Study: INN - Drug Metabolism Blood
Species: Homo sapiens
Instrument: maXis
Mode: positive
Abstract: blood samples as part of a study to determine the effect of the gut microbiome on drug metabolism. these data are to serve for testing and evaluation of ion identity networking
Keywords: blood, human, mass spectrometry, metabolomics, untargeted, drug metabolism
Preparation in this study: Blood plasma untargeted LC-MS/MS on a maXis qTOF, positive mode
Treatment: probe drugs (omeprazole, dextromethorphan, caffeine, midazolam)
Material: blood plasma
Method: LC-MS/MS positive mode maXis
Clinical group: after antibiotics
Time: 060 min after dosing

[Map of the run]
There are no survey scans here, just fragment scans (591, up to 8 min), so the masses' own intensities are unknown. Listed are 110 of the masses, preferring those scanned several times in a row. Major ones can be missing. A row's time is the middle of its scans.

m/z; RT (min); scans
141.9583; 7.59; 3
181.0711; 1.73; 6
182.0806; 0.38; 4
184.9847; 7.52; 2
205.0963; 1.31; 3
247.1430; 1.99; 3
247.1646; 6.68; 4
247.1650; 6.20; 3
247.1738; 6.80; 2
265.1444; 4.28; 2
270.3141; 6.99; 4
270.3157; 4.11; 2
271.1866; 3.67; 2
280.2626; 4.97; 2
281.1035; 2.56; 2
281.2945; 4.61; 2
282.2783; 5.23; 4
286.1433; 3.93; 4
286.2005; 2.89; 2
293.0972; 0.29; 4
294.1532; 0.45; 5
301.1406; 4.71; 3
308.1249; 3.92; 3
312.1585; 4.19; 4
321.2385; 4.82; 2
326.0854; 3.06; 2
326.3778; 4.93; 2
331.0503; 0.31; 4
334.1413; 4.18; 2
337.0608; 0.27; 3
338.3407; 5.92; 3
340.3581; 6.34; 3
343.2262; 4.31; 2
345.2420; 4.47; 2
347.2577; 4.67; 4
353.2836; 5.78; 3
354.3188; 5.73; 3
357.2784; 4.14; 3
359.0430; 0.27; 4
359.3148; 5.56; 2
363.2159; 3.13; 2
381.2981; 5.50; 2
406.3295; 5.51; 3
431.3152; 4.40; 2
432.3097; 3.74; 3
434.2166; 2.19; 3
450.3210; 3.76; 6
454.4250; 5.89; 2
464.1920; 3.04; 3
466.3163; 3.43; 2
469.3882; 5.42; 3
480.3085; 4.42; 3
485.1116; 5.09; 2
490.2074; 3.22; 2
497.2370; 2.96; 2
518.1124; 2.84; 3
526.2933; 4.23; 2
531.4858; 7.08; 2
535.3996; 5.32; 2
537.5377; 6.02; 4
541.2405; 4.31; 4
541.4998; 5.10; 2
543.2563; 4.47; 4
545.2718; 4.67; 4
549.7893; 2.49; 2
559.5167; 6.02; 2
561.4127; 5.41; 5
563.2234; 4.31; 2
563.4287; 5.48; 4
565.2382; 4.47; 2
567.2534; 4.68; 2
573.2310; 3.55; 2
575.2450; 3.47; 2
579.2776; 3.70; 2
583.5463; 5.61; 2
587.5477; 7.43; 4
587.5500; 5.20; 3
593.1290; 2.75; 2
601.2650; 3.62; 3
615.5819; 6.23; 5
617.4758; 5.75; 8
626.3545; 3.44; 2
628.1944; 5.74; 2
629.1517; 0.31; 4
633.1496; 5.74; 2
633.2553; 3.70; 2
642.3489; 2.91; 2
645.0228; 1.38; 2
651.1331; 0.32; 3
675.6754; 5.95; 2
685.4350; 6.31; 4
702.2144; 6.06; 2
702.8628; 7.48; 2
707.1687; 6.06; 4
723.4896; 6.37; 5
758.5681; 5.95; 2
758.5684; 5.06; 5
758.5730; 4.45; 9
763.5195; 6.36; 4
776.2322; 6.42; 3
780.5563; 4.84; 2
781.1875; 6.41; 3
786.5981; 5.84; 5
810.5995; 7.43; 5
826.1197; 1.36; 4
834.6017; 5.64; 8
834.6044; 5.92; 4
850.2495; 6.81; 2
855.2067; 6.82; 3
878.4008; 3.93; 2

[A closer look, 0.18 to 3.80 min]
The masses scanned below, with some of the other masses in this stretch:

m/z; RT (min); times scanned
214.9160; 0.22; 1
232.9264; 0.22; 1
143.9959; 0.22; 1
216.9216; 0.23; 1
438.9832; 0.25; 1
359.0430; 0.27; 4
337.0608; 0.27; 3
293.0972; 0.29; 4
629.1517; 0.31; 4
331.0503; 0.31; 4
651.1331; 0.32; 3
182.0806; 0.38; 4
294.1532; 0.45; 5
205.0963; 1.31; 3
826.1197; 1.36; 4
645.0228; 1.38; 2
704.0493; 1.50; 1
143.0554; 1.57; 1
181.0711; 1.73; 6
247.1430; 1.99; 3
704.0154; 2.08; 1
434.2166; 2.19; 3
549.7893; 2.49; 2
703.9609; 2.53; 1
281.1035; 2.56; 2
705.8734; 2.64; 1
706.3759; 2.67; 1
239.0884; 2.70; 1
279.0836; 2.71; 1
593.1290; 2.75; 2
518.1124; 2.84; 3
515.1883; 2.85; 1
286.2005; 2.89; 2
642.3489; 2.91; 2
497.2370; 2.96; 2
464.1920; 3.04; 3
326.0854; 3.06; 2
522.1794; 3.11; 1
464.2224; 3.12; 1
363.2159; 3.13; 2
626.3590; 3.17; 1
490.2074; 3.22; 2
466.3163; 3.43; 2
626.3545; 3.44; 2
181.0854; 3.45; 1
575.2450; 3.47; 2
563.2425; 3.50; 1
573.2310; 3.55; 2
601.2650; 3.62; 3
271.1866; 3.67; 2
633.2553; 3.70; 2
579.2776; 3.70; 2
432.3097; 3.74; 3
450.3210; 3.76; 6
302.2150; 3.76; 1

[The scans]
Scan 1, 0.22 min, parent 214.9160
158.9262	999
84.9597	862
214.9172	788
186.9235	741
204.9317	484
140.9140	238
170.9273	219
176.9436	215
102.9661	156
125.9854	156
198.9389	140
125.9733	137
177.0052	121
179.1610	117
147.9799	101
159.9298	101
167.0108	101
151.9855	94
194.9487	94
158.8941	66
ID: Reads as inorganic or metal-containing ion. Estimated probability 0.80.

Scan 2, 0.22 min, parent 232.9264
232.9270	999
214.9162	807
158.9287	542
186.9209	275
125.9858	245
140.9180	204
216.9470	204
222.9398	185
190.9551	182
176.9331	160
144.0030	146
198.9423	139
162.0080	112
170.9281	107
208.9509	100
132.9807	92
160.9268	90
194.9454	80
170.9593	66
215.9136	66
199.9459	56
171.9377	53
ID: Reads as inorganic or metal-containing ion. This scan alone may not settle the call. Estimated probability 0.75.

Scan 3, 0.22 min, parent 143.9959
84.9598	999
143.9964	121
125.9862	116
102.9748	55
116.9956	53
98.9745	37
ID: Reads as inorganic or metal-containing ion. Estimated probability 0.80.

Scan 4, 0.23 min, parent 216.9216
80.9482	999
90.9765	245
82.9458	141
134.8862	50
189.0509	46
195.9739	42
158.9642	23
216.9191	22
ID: Likely salt cluster ion: C2O2ClF3Na3+. Estimated probability 0.97.

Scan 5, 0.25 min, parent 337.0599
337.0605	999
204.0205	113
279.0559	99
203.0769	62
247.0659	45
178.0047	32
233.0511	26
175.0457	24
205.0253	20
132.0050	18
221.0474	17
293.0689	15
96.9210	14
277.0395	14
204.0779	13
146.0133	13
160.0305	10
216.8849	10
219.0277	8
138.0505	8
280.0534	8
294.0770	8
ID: Neutral losses: CO2 to 293.0689, C2H4O2 to 277.0395. Formula candidates: C13H13N4O5S+, score 0.21.

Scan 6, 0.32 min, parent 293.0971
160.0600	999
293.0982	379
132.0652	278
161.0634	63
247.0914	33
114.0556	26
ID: Fragment formulas: 247.0914 C9H15N2O6+, 160.0600 C6H10NO4+, 132.0652 C5H10NO3+, 114.0556 C5H8NO2+. EDTA, C10H16N2O8, [M+H]+, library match (level 2). SMILES O=C(O)CN(CCN(CC(=O)O)CC(=O)O)CC(=O)O

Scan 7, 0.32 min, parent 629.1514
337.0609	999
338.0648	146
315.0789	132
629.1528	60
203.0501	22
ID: Formula candidates: C30H29O15+, score 0.31.

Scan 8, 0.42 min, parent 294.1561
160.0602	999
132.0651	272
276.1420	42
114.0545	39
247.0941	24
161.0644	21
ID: Assigned product ions: 160.0602 C6H10NO4+, 132.0651 C5H10NO3+. C12H24NO7+; most likely C12H23NO7 as [M+H]+. No structure assigned. Estimated probability 0.77.

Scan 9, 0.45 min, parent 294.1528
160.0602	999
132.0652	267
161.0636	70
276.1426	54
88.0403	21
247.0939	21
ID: Fragments: 276.1426 C12H22NO6+, 160.0602 C6H10NO4+, 132.0652 C5H10NO3+. C12H24NO7+; most likely C12H23NO7 as [M+H]+. No structure assigned. Estimated probability 0.77.

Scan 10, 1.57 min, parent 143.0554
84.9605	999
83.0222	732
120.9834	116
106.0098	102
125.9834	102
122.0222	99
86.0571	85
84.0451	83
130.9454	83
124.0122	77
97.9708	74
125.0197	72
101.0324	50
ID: Fragments with one fitting formula: 83.0222 C3H3N2O+.

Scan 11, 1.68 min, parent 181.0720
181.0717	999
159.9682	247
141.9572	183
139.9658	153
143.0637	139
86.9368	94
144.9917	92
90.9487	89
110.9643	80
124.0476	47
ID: Ion formula C7H9N4O2+; adduct and structure open. This scan alone may not settle the call.

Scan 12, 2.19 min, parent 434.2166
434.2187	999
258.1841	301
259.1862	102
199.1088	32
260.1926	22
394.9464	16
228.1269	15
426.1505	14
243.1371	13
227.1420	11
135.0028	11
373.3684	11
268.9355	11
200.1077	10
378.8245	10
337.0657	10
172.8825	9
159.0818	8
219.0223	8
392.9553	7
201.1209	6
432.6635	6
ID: Neutral losses: C6H8O6 to 258.1841. Ion formula probably C23H32NO7+. This scan alone may not settle the call. Estimated probability 0.74.
Structure candidates for C23H31NO7 [M+H]+, most likely first:
- dextrorphan O-glucuronide, CN1CCC23CCCCC2C1Cc1ccc(OC2OC(C(=O)O)C(O)C(O)C2O)cc13, p=0.24
- CN1CCC23CCC1CC2CCc1ccc(OC2OC(C(=O)O)C(O)C(O)C2O)cc13, p=0.03
- none of these, p=0.73

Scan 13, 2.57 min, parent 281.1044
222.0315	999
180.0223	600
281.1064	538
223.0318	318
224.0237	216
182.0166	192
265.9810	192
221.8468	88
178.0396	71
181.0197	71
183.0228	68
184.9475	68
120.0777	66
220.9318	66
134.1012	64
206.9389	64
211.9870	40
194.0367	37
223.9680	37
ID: Neutral losses: C3H9N to 222.0315. Ion formula probably C14H18ClN2O2+. This scan alone may not settle the call. Estimated probability 0.78.

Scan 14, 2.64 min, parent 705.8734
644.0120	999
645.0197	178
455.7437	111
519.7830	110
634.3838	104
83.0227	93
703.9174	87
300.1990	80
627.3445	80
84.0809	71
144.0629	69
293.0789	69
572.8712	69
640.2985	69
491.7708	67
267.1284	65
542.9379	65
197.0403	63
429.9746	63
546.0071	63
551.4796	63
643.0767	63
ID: Fragments with one fitting formula: 84.0809 C5H10N+, 83.0227 C3H3N2O+.

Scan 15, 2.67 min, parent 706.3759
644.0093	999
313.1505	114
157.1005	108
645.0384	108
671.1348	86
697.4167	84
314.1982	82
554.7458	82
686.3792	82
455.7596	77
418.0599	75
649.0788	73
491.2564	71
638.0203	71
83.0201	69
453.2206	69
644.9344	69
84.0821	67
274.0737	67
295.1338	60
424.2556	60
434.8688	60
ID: Ion formula probably C31H53N7NaO10+. Another ion of the same compound would help confirm this. Much of the strong signal is not assigned to this ion.

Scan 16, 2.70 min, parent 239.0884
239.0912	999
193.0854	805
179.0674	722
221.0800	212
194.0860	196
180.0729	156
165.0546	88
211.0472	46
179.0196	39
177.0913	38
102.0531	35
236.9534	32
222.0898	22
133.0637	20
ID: Neutral losses: C2H4O2 to 179.0674. Formula candidates: C6H16N4O4P+, score 0.14; C10H16NaO5+, score 0.11.

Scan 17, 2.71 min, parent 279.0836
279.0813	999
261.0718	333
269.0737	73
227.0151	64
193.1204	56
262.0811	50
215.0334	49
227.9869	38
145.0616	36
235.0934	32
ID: Neutral losses: H2O to 261.0718. Ion formula probably C12H16NaO6+. This scan alone may not settle the call. Estimated probability 0.75.

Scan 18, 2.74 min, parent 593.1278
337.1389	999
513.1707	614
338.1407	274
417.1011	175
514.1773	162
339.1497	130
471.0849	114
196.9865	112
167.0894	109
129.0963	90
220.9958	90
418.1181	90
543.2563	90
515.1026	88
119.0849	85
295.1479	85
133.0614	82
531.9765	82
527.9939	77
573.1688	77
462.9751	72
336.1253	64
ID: Peaks explained: 513.1707 C25H30NaO10+, 471.0849 C21H20NaO11+, 337.1389 C19H22NaO4+. Ion formula probably C25H30NaO13S+. Estimated probability 0.75.

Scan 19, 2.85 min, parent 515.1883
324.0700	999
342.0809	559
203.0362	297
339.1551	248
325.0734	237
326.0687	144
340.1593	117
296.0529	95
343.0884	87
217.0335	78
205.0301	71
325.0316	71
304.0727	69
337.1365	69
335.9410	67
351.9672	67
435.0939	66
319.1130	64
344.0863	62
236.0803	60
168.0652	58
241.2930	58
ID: Neutral losses: C6H8O6 to 339.1551.

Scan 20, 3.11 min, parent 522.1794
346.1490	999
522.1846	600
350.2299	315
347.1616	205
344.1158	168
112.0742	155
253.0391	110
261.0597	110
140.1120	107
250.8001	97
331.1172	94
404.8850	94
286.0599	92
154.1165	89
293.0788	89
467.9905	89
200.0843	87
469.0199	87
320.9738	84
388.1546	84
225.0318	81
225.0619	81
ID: Neutral losses: C6H8O6 to 346.1490. Formula candidates: C21H32NO14+, score 0.14; C25H32NO9S+, score 0.13.

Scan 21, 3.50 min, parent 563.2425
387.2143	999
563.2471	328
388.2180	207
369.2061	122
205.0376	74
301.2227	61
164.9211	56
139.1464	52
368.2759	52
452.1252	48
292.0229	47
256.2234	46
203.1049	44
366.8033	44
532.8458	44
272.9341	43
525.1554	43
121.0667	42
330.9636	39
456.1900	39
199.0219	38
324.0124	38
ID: Neutral losses: C6H8O6 to 387.2143. Ion formula probably C27H40NaO11+. This scan alone may not settle the call. Estimated probability 0.81.

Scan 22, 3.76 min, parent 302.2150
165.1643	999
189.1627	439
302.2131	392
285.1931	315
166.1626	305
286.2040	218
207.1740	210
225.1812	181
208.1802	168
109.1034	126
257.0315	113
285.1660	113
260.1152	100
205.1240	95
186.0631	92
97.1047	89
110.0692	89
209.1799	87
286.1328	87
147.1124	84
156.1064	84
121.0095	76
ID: Ion formula C16H32NO2S+; adduct and structure open. This scan alone may not settle the call. Estimated probability 0.95.

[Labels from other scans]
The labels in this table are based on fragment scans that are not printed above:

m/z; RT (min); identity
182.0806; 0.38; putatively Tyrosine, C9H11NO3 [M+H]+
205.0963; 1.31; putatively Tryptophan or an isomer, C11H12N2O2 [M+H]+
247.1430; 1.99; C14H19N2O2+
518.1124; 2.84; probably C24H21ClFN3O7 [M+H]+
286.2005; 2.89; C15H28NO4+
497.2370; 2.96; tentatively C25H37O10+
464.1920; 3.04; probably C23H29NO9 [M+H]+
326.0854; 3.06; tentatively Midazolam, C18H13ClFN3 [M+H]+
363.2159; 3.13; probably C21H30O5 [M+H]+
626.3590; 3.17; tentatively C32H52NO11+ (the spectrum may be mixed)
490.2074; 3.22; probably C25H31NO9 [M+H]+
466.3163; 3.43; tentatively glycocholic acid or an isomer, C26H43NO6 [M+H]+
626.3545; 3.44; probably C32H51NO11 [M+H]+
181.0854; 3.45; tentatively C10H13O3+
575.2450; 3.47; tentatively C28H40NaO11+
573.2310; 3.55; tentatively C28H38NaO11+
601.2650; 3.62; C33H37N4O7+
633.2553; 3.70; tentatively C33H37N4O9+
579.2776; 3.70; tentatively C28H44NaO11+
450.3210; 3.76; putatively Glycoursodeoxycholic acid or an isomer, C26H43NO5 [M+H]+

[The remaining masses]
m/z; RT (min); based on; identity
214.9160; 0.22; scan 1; probably an inorganic or metal-containing ion
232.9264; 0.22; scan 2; probably an inorganic or metal-containing ion
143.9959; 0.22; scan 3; probably an inorganic or metal-containing ion
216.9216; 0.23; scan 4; probably a salt cluster ion
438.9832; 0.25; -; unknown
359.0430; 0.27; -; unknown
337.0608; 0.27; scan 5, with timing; probably [M+2Na-H]+ of the molecule that gives 293.0972 (putatively EDTA), usually a lab contaminant
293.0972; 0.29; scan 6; putatively EDTA, C10H16N2O8 [M+H]+, usually a lab contaminant
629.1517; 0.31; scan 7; unknown
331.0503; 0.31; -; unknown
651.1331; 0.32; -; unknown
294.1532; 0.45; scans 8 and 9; probably C12H23NO7 [M+H]+
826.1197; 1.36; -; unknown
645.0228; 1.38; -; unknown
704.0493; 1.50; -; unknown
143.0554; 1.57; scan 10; unknown
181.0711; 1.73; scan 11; probably C7H9N4O2+
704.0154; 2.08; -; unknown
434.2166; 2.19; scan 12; tentatively C23H32NO7+
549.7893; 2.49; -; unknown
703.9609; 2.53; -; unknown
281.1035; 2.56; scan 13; tentatively C14H18ClN2O2+
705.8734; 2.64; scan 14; unknown
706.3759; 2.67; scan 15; tentatively C31H53N7NaO10+ (the spectrum may be mixed)
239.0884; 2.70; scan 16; unknown
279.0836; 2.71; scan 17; tentatively C12H16NaO6+
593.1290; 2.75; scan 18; tentatively C25H30NaO13S+
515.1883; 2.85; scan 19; unknown
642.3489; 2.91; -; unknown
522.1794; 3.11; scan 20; unknown
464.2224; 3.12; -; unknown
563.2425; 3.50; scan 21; tentatively C27H40NaO11+
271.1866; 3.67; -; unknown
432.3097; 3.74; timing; probably [M+H-H2O]+ of the molecule that gives 450.3210 (putatively Glycoursodeoxycholic acid or an isomer)
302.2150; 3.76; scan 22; probably C16H32NO2S+

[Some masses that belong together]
- At 0.29 min, 2 masses probably come from one molecule, putatively EDTA (C10H16N2O8), usually a lab contaminant: 293.0972 [M+H]+ and 337.0608 [M+2Na-H]+.
- At 3.76 min, 2 masses probably come from one molecule, putatively Glycoursodeoxycholic acid or an isomer (C26H43NO5): 450.3210 [M+H]+ and 432.3097 [M+H-H2O]+.